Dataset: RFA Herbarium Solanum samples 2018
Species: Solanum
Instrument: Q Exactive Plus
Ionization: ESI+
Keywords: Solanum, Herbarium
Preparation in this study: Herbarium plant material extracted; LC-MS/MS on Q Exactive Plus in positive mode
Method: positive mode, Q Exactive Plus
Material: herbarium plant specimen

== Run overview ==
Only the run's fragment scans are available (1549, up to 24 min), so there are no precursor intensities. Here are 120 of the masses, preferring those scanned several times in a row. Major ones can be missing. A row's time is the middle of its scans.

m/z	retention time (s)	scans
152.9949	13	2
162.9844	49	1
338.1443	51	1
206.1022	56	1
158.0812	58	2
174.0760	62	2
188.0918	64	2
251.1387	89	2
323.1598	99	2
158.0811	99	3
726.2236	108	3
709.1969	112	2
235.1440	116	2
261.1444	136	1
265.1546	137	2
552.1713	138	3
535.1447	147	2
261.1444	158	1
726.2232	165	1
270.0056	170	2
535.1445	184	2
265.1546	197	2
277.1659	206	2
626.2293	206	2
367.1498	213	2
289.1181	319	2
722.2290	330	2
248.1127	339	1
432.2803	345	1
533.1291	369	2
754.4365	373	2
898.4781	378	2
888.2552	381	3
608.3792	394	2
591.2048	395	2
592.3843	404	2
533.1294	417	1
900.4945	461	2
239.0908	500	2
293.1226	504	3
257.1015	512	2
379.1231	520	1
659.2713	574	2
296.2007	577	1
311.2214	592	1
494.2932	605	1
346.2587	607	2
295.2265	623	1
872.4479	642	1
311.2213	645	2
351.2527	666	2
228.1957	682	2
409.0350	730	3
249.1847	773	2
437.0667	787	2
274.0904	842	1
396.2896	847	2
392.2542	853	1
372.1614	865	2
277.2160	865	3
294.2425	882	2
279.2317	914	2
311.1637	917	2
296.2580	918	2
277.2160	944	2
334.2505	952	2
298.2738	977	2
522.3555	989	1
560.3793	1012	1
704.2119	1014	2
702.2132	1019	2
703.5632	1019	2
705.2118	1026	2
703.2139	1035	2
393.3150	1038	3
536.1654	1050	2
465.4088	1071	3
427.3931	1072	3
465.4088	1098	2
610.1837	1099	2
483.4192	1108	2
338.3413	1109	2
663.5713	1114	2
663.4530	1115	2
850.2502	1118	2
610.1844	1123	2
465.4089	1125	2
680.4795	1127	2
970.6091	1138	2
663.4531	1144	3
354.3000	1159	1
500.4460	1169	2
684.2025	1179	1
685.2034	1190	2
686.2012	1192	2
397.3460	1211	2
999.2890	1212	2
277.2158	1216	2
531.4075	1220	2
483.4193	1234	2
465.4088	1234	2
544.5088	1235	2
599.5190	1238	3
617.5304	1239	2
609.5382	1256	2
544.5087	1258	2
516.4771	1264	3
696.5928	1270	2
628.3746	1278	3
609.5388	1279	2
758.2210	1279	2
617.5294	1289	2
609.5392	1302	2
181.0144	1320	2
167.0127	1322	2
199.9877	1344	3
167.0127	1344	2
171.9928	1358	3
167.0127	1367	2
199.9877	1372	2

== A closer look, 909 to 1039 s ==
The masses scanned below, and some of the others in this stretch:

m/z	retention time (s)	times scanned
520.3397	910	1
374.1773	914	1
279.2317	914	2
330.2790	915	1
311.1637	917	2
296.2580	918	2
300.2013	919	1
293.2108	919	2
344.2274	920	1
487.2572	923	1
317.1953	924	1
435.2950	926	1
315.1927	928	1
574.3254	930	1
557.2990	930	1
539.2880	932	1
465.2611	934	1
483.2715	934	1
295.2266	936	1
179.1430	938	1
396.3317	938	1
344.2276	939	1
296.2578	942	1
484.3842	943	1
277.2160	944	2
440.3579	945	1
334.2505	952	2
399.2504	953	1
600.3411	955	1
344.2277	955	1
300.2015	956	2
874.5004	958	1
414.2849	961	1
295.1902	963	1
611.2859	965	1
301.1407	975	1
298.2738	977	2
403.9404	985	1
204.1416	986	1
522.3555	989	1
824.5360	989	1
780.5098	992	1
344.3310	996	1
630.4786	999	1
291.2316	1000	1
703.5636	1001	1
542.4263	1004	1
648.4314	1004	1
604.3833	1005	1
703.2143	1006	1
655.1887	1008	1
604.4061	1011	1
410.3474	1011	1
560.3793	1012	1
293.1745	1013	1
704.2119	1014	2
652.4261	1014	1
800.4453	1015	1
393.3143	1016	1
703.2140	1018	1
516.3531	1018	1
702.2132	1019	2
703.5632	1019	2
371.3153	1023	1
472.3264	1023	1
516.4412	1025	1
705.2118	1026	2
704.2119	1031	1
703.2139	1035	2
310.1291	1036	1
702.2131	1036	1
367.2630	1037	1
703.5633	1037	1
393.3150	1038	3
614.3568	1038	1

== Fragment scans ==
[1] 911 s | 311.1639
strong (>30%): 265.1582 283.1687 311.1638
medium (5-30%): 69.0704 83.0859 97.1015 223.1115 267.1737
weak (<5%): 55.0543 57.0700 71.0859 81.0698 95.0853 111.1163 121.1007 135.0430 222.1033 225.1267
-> Ion formula C20H23O3+; adduct and structure open.
Peak formulas, by exact mass:
- m/z 69.0704 C5H9+
- m/z 83.0859 C6H11+
- m/z 97.1015 C7H13+
- m/z 223.1115 C16H15O+
- m/z 225.1267 C16H17O+
- m/z 265.1582 C19H21O+
- m/z 267.1737 C19H23O+
- m/z 283.1687 C19H23O2+
- m/z 311.1638 C20H23O3+ (precursor)

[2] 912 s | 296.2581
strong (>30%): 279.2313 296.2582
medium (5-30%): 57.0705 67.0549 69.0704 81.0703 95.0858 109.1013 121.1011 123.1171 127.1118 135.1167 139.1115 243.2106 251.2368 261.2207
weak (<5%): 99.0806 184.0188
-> Ion formula C18H34NO2+; adduct and structure open.
Peak formulas, by exact mass:
- m/z 57.0705 C4H9+
- m/z 67.0549 C5H7+
- m/z 69.0704 C5H9+
- m/z 81.0703 C6H9+
- m/z 95.0858 C7H11+
- m/z 99.0806 C6H11O+
- m/z 109.1013 C8H13+
- m/z 121.1011 C9H13+
- m/z 123.1171 C9H15+
- m/z 127.1118 C8H15O+
- m/z 135.1167 C10H15+
- m/z 139.1115 C9H15O+
- m/z 243.2106 C18H27+
- m/z 251.2368 C17H31O+
- m/z 261.2207 C18H29O+
- m/z 279.2313 C18H31O2+
- m/z 296.2582 C18H34NO2+ (precursor)

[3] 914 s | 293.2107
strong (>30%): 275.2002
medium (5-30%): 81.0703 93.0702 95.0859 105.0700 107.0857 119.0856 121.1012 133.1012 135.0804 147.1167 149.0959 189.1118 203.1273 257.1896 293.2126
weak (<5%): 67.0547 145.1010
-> Ion formula C18H29O3+; adduct and structure open.
Peak formulas, by exact mass:
- m/z 67.0547 C5H7+
- m/z 81.0703 C6H9+
- m/z 93.0702 C7H9+
- m/z 95.0859 C7H11+
- m/z 105.0700 C8H9+
- m/z 107.0857 C8H11+
- m/z 119.0856 C9H11+
- m/z 121.1012 C9H13+
- m/z 133.1012 C10H13+
- m/z 135.0804 C9H11O+
- m/z 145.1010 C11H13+
- m/z 147.1167 C11H15+
- m/z 149.0959 C10H13O+
- m/z 257.1896 C18H25O+
- m/z 275.2002 C18H27O2+
- m/z 293.2126 C18H29O3+ (precursor)

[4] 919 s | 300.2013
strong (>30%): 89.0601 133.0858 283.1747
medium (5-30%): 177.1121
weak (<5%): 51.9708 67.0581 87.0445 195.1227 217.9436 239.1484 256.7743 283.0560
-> [M+NH4]+ of C12H26O7: Hexaethylene glycol, OCCOCCOCCOCCOCCOCCO. Likely class: Organooxygen compounds.
Candidates for C12H26O7 [M+NH4]+, with the chance of each:
- Hexaethylene glycol, OCCOCCOCCOCCOCCOCCO 0.93
- not listed 0.07
Peak formulas, by exact mass:
- m/z 89.0601 C4H9O2+
- m/z 133.0858 C6H13O3+
- m/z 283.1747 C12H27O7+

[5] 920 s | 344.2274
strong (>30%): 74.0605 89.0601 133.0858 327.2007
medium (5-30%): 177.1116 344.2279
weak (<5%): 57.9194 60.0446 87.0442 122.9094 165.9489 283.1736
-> Ion formula C14H34NO8+; adduct and structure open.
Peak formulas, by exact mass:
- m/z 89.0601 C4H9O2+
- m/z 133.0858 C6H13O3+
- m/z 177.1116 C8H17O4+
- m/z 327.2007 C14H31O8+
- m/z 344.2279 C14H34NO8+ (precursor)

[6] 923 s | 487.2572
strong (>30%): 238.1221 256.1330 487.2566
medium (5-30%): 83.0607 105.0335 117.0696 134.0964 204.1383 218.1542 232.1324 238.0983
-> Formula only (level 4): C30H34N2O4, [M+H]+.
Peak formulas, by exact mass:
- m/z 83.0607 C4H7N2+
- m/z 105.0335 C7H5O+
- m/z 117.0696 C9H9+
- m/z 134.0964 C9H12N+
- m/z 204.1383 C13H18NO+
- m/z 218.1542 C14H20NO+
- m/z 232.1324 C14H18NO2+
- m/z 238.1221 C16H16NO+
- m/z 256.1330 C16H18NO2+
- m/z 487.2566 C30H35N2O4+ (precursor)

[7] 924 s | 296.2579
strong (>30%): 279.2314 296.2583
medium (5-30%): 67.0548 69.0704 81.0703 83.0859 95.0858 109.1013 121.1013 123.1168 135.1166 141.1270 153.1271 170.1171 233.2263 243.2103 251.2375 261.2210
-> Ion formula C18H34NO2+; adduct and structure open.
Peak formulas, by exact mass:
- m/z 67.0548 C5H7+
- m/z 69.0704 C5H9+
- m/z 81.0703 C6H9+
- m/z 83.0859 C6H11+
- m/z 95.0858 C7H11+
- m/z 109.1013 C8H13+
- m/z 121.1013 C9H13+
- m/z 123.1168 C9H15+
- m/z 135.1166 C10H15+
- m/z 141.1270 C9H17O+
- m/z 153.1271 C10H17O+
- m/z 170.1171 C9H16NO2+
- m/z 233.2263 C17H29+
- m/z 243.2103 C18H27+
- m/z 251.2375 C17H31O+
- m/z 261.2210 C18H29O+
- m/z 279.2314 C18H31O2+
- m/z 296.2583 C18H34NO2+ (precursor)

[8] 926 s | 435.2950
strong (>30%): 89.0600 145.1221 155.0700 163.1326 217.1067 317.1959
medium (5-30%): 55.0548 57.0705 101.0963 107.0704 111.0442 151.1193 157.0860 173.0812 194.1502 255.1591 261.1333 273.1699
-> [M+H]+ of Bis[2-(2-butoxyethoxy)ethyl] hexandioate (C22H42O8); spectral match. CCCCOCCOCCOC(=O)CCCCC(=O)OCCOCCOCCCC.
Peak formulas, by exact mass:
- m/z 55.0548 C4H7+
- m/z 57.0705 C4H9+
- m/z 89.0600 C4H9O2+
- m/z 101.0963 C6H13O+
- m/z 107.0704 C4H11O3+
- m/z 111.0442 C6H7O2+
- m/z 145.1221 C8H17O2+
- m/z 155.0700 C8H11O3+
- m/z 157.0860 C8H13O3+
- m/z 163.1326 C8H19O3+
- m/z 173.0812 C8H13O4+
- m/z 217.1067 C10H17O5+
- m/z 261.1333 C12H21O6+
- m/z 273.1699 C14H25O5+
- m/z 317.1959 C16H29O6+

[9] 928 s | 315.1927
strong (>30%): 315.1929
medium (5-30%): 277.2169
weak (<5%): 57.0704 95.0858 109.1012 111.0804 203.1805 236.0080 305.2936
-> Ion formula C18H28NaO3+; adduct and structure open. Another ion of the same compound would help confirm this.

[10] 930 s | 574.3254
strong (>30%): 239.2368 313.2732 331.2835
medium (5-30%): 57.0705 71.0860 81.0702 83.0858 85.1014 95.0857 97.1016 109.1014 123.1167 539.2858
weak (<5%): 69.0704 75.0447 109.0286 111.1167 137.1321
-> Tentatively the lipid SQMG 16:0 (C25H48O11S, [M+NH4]+).
Peak formulas, by exact mass:
- m/z 57.0705 C4H9+
- m/z 71.0860 C5H11+
- m/z 81.0702 C6H9+
- m/z 83.0858 C6H11+
- m/z 85.1014 C6H13+
- m/z 95.0857 C7H11+
- m/z 97.1016 C7H13+
- m/z 109.1014 C8H13+
- m/z 123.1167 C9H15+
- m/z 239.2368 C16H31O+
- m/z 313.2732 C19H37O3+
- m/z 331.2835 C19H39O4+

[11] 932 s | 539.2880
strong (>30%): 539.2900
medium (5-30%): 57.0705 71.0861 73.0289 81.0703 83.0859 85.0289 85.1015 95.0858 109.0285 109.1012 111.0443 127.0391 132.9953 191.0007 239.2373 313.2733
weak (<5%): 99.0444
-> Appears at about the same time as scan 10, and the two masses fit one molecule, C25H48O11S, as [M+NH4]+ there and [M+H-H2O]+ here. So this ion is probably C25H47O10S+.
Peak formulas, by exact mass:
- m/z 57.0705 C4H9+
- m/z 71.0861 C5H11+
- m/z 73.0289 C3H5O2+
- m/z 81.0703 C6H9+
- m/z 83.0859 C6H11+
- m/z 85.0289 C4H5O2+
- m/z 85.1015 C6H13+
- m/z 95.0858 C7H11+
- m/z 99.0444 C5H7O2+
- m/z 109.0285 C6H5O2+
- m/z 109.1012 C8H13+
- m/z 111.0443 C6H7O2+
- m/z 127.0391 C6H7O3+
- m/z 132.9953 C4H5O3S+
- m/z 191.0007 C6H7O5S+
- m/z 239.2373 C16H31O+
- m/z 313.2733 C19H37O3+
- m/z 539.2900 C25H47O10S+ (precursor)

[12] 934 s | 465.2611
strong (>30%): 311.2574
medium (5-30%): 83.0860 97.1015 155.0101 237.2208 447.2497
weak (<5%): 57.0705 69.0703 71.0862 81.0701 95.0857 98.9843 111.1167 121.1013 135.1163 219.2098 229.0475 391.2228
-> Tentatively the lipid LPG 16:1 (C22H43O9P, [M+H-H2O]+).
Peak formulas, by exact mass:
- m/z 69.0703 C5H9+
- m/z 83.0860 C6H11+
- m/z 97.1015 C7H13+
- m/z 98.9843 H4O4P+
- m/z 155.0101 C3H8O5P+
- m/z 237.2208 C16H29O+
- m/z 311.2574 C19H35O3+
- m/z 447.2497 C22H40O7P+

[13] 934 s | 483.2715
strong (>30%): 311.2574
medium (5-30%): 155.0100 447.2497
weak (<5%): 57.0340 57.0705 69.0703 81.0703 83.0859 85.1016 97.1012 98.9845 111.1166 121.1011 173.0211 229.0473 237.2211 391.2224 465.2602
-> Comes out with scan 12, and together they fit one molecule, C22H43O9P, as [M+H-H2O]+ there and [M+H]+ here. That would make the ion C22H44O9P+.
Peak formulas, by exact mass:
- m/z 97.1012 C7H13+
- m/z 155.0100 C3H8O5P+
- m/z 311.2574 C19H35O3+
- m/z 447.2497 C22H40O7P+

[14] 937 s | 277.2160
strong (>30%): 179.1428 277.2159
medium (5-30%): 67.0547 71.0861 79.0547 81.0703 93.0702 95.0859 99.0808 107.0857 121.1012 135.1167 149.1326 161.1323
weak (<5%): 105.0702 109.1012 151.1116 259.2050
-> Ion formula C18H29O2+; adduct and structure open.
Peak formulas, by exact mass:
- m/z 67.0547 C5H7+
- m/z 71.0861 C5H11+
- m/z 79.0547 C6H7+
- m/z 81.0703 C6H9+
- m/z 93.0702 C7H9+
- m/z 95.0859 C7H11+
- m/z 99.0808 C6H11O+
- m/z 105.0702 C8H9+
- m/z 107.0857 C8H11+
- m/z 109.1012 C8H13+
- m/z 121.1012 C9H13+
- m/z 135.1167 C10H15+
- m/z 149.1326 C11H17+
- m/z 151.1116 C10H15O+
- m/z 161.1323 C12H17+
- m/z 179.1428 C12H19O+
- m/z 259.2050 C18H27O+
- m/z 277.2159 C18H29O2+ (precursor)

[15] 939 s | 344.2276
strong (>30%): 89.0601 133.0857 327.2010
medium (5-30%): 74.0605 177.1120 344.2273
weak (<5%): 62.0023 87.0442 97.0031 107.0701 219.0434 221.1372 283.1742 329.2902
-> [M+NH4]+ of C14H30O8: heptaethylene glycol, OCCOCCOCCOCCOCCOCCOCCO.
Candidates for C14H30O8 [M+NH4]+, with the chance of each:
- heptaethylene glycol, OCCOCCOCCOCCOCCOCCOCCO 0.94
- not listed 0.06
Peak formulas, by exact mass:
- m/z 89.0601 C4H9O2+
- m/z 133.0857 C6H13O3+
- m/z 177.1120 C8H17O4+
- m/z 327.2010 C14H31O8+
- m/z 344.2273 C14H34NO8+ (precursor)

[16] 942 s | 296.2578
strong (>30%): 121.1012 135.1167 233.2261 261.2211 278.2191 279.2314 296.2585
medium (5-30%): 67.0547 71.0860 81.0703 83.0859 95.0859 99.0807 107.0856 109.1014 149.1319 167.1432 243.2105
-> Ion formula C18H34NO2+; adduct and structure open. A better scan would help confirm this.
Peak formulas, by exact mass:
- m/z 67.0547 C5H7+
- m/z 71.0860 C5H11+
- m/z 81.0703 C6H9+
- m/z 83.0859 C6H11+
- m/z 95.0859 C7H11+
- m/z 99.0807 C6H11O+
- m/z 107.0856 C8H11+
- m/z 109.1014 C8H13+
- m/z 121.1012 C9H13+
- m/z 135.1167 C10H15+
- m/z 149.1319 C11H17+
- m/z 167.1432 C11H19O+
- m/z 233.2261 C17H29+
- m/z 243.2105 C18H27+
- m/z 261.2211 C18H29O+
- m/z 279.2314 C18H31O2+
- m/z 296.2585 C18H34NO2+ (precursor)

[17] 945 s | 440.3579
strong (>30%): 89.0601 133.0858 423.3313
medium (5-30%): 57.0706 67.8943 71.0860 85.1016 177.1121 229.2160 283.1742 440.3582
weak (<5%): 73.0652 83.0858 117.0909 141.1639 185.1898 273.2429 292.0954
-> Tentatively CCCCCCCCCCOCCOCCOCCOCCOCCOCCO or a related isomer (C22H46O7, [M+NH4]+).
Peak formulas, by exact mass:
- m/z 57.0706 C4H9+
- m/z 71.0860 C5H11+
- m/z 73.0652 C4H9O+
- m/z 85.1016 C6H13+
- m/z 89.0601 C4H9O2+
- m/z 133.0858 C6H13O3+
- m/z 141.1639 C10H21+
- m/z 177.1121 C8H17O4+
- m/z 229.2160 C14H29O2+
- m/z 283.1742 C12H27O7+
- m/z 423.3313 C22H47O7+
- m/z 440.3582 C22H50NO7+ (precursor)

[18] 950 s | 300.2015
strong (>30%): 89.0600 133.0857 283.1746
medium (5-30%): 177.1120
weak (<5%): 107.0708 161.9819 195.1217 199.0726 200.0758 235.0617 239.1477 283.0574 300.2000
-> [M+NH4]+ of C12H26O7: Hexaethylene glycol, OCCOCCOCCOCCOCCOCCO. Likely class: Organooxygen compounds.
Candidates for C12H26O7 [M+NH4]+, with the chance of each:
- Hexaethylene glycol, OCCOCCOCCOCCOCCOCCO 0.94
- not listed 0.06
Peak formulas, by exact mass:
- m/z 89.0600 C4H9O2+
- m/z 133.0857 C6H13O3+
- m/z 283.1746 C12H27O7+
- m/z 300.2000 C12H30NO7+ (precursor)

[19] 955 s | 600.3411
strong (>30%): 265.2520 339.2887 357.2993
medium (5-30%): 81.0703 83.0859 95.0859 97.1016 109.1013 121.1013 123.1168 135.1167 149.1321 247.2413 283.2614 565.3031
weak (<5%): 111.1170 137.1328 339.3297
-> Tentatively the lipid SQMG 18:1 (C27H50O11S, [M+NH4]+).
Peak formulas, by exact mass:
- m/z 81.0703 C6H9+
- m/z 83.0859 C6H11+
- m/z 95.0859 C7H11+
- m/z 97.1016 C7H13+
- m/z 109.1013 C8H13+
- m/z 111.1170 C8H15+
- m/z 121.1013 C9H13+
- m/z 123.1168 C9H15+
- m/z 135.1167 C10H15+
- m/z 137.1328 C10H17+
- m/z 149.1321 C11H17+
- m/z 247.2413 C18H31+
- m/z 265.2520 C18H33O+
- m/z 339.2887 C21H39O3+
- m/z 357.2993 C21H41O4+
- m/z 565.3031 C27H49O10S+

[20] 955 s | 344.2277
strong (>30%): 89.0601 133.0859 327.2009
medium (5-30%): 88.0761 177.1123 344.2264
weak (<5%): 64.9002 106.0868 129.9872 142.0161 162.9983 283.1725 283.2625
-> [M+NH4]+ of C14H30O8: heptaethylene glycol, OCCOCCOCCOCCOCCOCCOCCO. Likely class: Organooxygen compounds.
Candidates for C14H30O8 [M+NH4]+, with the chance of each:
- heptaethylene glycol, OCCOCCOCCOCCOCCOCCOCCO 0.93
- not listed 0.07
Peak formulas, by exact mass:
- m/z 89.0601 C4H9O2+
- m/z 133.0859 C6H13O3+
- m/z 177.1123 C8H17O4+
- m/z 327.2009 C14H31O8+
- m/z 344.2264 C14H34NO8+ (precursor)

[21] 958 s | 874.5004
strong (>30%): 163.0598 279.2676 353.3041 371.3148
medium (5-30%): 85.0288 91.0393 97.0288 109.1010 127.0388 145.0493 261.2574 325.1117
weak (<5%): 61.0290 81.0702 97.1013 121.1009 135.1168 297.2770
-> Low-mass fragments fit 163.0598 C6H11O5+, 145.0493 C6H9O4+, 127.0388 C6H7O3+, 109.1010 C8H13+, 97.0288 C5H5O2+, 91.0393 C3H7O3+, 85.0288 C4H5O2+. Possible markers: 163.0598 (hexose oxonium). No confident formula. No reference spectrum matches.

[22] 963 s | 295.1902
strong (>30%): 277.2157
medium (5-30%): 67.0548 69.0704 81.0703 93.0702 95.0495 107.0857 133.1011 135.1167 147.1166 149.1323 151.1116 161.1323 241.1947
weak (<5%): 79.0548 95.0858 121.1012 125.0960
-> Ion formula C17H27O4+; adduct and structure open. Much of the strong signal is not assigned to this ion.

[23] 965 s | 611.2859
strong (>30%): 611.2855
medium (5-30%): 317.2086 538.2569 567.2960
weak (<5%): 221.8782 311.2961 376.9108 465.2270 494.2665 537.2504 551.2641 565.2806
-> Tentative composition C35H39N4O6+.
Candidates for C35H38N4O6 [M+H]+, with the chance of each:
- CCC1c2cc3[nH]c4c(c3C)C(=O)C(C(=O)O)c4c3nc(cc4[nH]c(cc(n2)C1C)c(C(C)=O)c4C)C(C)C3CCC(=O)OC 0.08
- C=Cc1c(C)c2cc3nc(c(CC(=O)OC)c4nc(cc5[nH]c(cc1[nH]2)c(C)c5CC)C(C)=C4C(=O)O)C(CCC(=O)O)C3C 0.07
- C=CC1=C(C)C(C=c2[nH]c(=Cc3[nH]c(C=C4NC(=O)C(C)=C4C=C)c(C)c3CCC(=O)OC)c(CCC(=O)OC)c2C)=NC1=O 0.06
- not listed 0.79
Peak formulas, by exact mass:
- m/z 465.2270 C28H33O6+
- m/z 537.2504 C32H33N4O4+
- m/z 538.2569 C32H34N4O4+•
- m/z 551.2641 C33H35N4O4+
- m/z 565.2806 C34H37N4O4+
- m/z 567.2960 C34H39N4O4+
- m/z 611.2855 C35H39N4O6+ (precursor)

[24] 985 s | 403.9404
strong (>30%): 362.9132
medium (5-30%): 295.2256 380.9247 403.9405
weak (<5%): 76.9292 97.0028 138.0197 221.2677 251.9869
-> Reads as inorganic or metal-containing ion. A better scan would help confirm this.

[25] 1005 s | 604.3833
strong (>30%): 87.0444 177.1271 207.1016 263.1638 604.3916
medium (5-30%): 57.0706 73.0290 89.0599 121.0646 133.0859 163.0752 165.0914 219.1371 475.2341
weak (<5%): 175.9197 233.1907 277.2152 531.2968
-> [M+NH4]+ of C34H50O8, probably Cc1cc(CCC(=O)OCCOCCOCCOC(=O)CCc2cc(C)c(O)c(C(C)(C)C)c2)cc(C(C)(C)C)c1O.
Candidates for C34H50O8 [M+NH4]+, with the chance of each:
- Cc1cc(CCC(=O)OCCOCCOCCOC(=O)CCc2cc(C)c(O)c(C(C)(C)C)c2)cc(C(C)(C)C)c1O 0.82
- not listed 0.18
Peak formulas, by exact mass:
- m/z 57.0706 C4H9+
- m/z 73.0290 C3H5O2+
- m/z 87.0444 C4H7O2+
- m/z 121.0646 C8H9O+
- m/z 163.0752 C10H11O2+
- m/z 165.0914 C10H13O2+
- m/z 177.1271 C12H17O+
- m/z 207.1016 C12H15O3+
- m/z 219.1371 C14H19O2+
- m/z 263.1638 C16H23O3+
- m/z 531.2968 C30H43O8+

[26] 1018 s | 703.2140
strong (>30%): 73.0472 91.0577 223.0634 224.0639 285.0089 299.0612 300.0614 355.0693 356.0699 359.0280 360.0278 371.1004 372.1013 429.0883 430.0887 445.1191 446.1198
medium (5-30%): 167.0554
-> Reads as siloxane background ion.

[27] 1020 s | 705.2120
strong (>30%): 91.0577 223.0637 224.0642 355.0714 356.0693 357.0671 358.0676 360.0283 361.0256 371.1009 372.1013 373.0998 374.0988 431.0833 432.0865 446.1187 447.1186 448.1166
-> No confident formula. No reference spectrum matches.

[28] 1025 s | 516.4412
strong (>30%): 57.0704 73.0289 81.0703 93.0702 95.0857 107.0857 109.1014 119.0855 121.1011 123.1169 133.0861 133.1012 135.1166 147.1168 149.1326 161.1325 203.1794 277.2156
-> Tentative composition C33H58NO3+.
Peak formulas, by exact mass:
- m/z 57.0704 C4H9+
- m/z 73.0289 C3H5O2+
- m/z 81.0703 C6H9+
- m/z 93.0702 C7H9+
- m/z 95.0857 C7H11+
- m/z 107.0857 C8H11+
- m/z 109.1014 C8H13+
- m/z 119.0855 C9H11+
- m/z 121.1011 C9H13+
- m/z 123.1169 C9H15+
- m/z 133.1012 C10H13+
- m/z 135.1166 C10H15+
- m/z 147.1168 C11H15+
- m/z 149.1326 C11H17+
- m/z 161.1325 C12H17+
- m/z 203.1794 C15H23+
- m/z 277.2156 C18H29O2+

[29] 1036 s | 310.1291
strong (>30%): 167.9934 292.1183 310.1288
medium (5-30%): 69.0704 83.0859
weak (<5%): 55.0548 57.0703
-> Ion C16H24NOS2+, likely [M+H]+ of C16H23NOS2; structure open.
Peak formulas, by exact mass:
- m/z 69.0704 C5H9+
- m/z 83.0859 C6H11+
- m/z 167.9934 C7H6NS2+
- m/z 292.1183 C16H22NS2+
- m/z 310.1288 C16H24NOS2+ (precursor)

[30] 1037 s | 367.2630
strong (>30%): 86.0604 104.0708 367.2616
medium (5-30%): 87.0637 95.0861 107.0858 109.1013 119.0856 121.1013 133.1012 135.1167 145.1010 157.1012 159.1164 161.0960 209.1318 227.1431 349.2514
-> Ion formula C25H35O2+; adduct and structure open.
Candidates, with the chance of each:
- CC(C=O)=CC=CC=C(C)C=CC=C(C)C=CC1C(C)=CC(O)CC1(C)C as [M+H]+ 0.19
- CC(C=O)=CC=CC=C(C)C=CC=C(C)C=CC1(O)C(C)(C)CCCC1(C)O as [M+H-H2O]+ 0.08
- not listed 0.73
Peak formulas, by exact mass:
- m/z 95.0861 C7H11+
- m/z 107.0858 C8H11+
- m/z 109.1013 C8H13+
- m/z 119.0856 C9H11+
- m/z 121.1013 C9H13+
- m/z 133.1012 C10H13+
- m/z 135.1167 C10H15+
- m/z 145.1010 C11H13+
- m/z 157.1012 C12H13+
- m/z 159.1164 C12H15+
- m/z 161.0960 C11H13O+
- m/z 209.1318 C16H17+
- m/z 227.1431 C16H19O+
- m/z 367.2616 C25H35O2+ (precursor)

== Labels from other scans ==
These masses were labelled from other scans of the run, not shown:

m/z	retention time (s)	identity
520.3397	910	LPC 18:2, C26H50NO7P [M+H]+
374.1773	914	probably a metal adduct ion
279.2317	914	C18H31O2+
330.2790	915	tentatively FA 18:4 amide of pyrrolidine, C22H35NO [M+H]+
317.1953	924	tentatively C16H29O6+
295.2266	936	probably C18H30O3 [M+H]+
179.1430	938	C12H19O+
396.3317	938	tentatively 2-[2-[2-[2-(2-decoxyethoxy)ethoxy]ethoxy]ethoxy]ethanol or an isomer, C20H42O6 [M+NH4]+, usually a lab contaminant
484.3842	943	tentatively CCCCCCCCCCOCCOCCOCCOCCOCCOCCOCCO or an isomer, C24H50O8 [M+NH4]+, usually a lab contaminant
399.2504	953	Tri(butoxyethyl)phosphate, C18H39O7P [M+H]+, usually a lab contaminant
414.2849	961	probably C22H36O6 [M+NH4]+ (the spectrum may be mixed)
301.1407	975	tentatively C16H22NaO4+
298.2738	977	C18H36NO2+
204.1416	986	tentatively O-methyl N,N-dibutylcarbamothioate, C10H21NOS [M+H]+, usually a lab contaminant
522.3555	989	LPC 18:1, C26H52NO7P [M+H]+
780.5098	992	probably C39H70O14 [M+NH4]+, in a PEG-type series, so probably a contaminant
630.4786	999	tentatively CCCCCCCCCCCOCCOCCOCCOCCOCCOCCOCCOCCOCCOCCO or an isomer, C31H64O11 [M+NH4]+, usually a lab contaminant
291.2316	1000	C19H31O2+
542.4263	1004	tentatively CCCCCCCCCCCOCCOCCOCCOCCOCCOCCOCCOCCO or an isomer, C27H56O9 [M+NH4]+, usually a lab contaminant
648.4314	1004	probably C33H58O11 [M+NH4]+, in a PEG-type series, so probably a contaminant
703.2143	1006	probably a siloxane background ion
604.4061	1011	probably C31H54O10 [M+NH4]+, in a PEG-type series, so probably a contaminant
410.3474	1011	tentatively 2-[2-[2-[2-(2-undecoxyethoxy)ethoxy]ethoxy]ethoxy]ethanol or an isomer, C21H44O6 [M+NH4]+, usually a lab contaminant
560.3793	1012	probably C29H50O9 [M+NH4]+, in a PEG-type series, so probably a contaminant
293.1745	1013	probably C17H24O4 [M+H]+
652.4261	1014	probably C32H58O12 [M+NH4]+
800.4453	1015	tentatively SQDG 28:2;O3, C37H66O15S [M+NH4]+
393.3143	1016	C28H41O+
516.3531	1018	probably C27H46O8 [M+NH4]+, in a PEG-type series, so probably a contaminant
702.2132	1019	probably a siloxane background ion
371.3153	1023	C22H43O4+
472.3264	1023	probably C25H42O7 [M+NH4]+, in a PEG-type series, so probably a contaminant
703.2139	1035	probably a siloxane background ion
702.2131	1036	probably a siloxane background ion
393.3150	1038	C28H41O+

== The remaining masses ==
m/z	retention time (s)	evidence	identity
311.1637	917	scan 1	C20H23O3+
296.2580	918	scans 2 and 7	C18H34NO2+
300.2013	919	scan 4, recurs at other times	Hexaethylene glycol, C12H26O7 [M+NH4]+, usually a lab contaminant (perhaps background, or a peak's tail)
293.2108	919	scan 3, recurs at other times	C18H29O3+ (perhaps background, or a peak's tail)
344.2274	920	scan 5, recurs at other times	C14H34NO8+ (perhaps background, or a peak's tail)
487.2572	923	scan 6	probably C30H34N2O4 [M+H]+
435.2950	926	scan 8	putatively Bis[2-(2-butoxyethoxy)ethyl] hexandioate, C22H42O8 [M+H]+, usually a lab contaminant
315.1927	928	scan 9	probably C18H28NaO3+
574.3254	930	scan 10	tentatively SQMG 16:0, C25H48O11S [M+NH4]+
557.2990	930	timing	probably [M+H]+ of the molecule that gives 574.3254 (tentatively SQMG 16:0)
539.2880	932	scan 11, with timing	probably [M+H-H2O]+ of the molecule that gives 574.3254 (tentatively SQMG 16:0)
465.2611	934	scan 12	tentatively LPG 16:1, C22H43O9P [M+H-H2O]+
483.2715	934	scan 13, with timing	probably [M+H]+ of the molecule that gives 465.2611 (tentatively LPG 16:1)
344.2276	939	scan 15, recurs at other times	heptaethylene glycol, C14H30O8 [M+NH4]+, usually a lab contaminant (perhaps background, or a peak's tail)
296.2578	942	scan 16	probably C18H34NO2+
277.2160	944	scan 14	C18H29O2+
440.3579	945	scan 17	tentatively CCCCCCCCCCOCCOCCOCCOCCOCCOCCO or an isomer, C22H46O7 [M+NH4]+, usually a lab contaminant
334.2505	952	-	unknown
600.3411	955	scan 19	tentatively SQMG 18:1, C27H50O11S [M+NH4]+
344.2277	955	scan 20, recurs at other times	heptaethylene glycol, C14H30O8 [M+NH4]+, usually a lab contaminant (perhaps background, or a peak's tail)
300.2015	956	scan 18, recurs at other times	Hexaethylene glycol, C12H26O7 [M+NH4]+, usually a lab contaminant (perhaps background, or a peak's tail)
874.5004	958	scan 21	unknown
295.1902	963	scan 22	probably C17H27O4+ (the spectrum may be mixed)
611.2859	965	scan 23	tentatively C35H39N4O6+
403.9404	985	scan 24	probably an inorganic or metal-containing ion
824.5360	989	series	likely an ethoxylated polymer, one of a series with steps of C2H4O
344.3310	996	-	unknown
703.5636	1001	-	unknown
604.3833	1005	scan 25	likely Cc1cc(CCC(=O)OCCOCCOCCOC(=O)CCc2cc(C)c(O)c(C(C)(C)C)c2)cc(C(C)(C)C)c1O, C34H50O8 [M+NH4]+, usually a lab contaminant
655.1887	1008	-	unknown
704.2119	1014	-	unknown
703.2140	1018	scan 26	probably a siloxane background ion
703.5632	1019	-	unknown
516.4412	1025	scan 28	tentatively C33H58NO3+
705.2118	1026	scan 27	unknown
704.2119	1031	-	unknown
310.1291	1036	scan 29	probably C16H23NOS2 [M+H]+
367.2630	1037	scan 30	C25H35O2+
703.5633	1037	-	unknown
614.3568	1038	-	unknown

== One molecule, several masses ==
- At 930 s, 3 masses probably come from one molecule, tentatively SQMG 16:0 (C25H48O11S): 574.3254 [M+NH4]+, 557.2990 [M+H]+ and 539.2880 [M+H-H2O]+.
- At 934 s, 2 masses probably come from one molecule, tentatively LPG 16:1 (C22H43O9P): 465.2611 [M+H-H2O]+ and 483.2715 [M+H]+.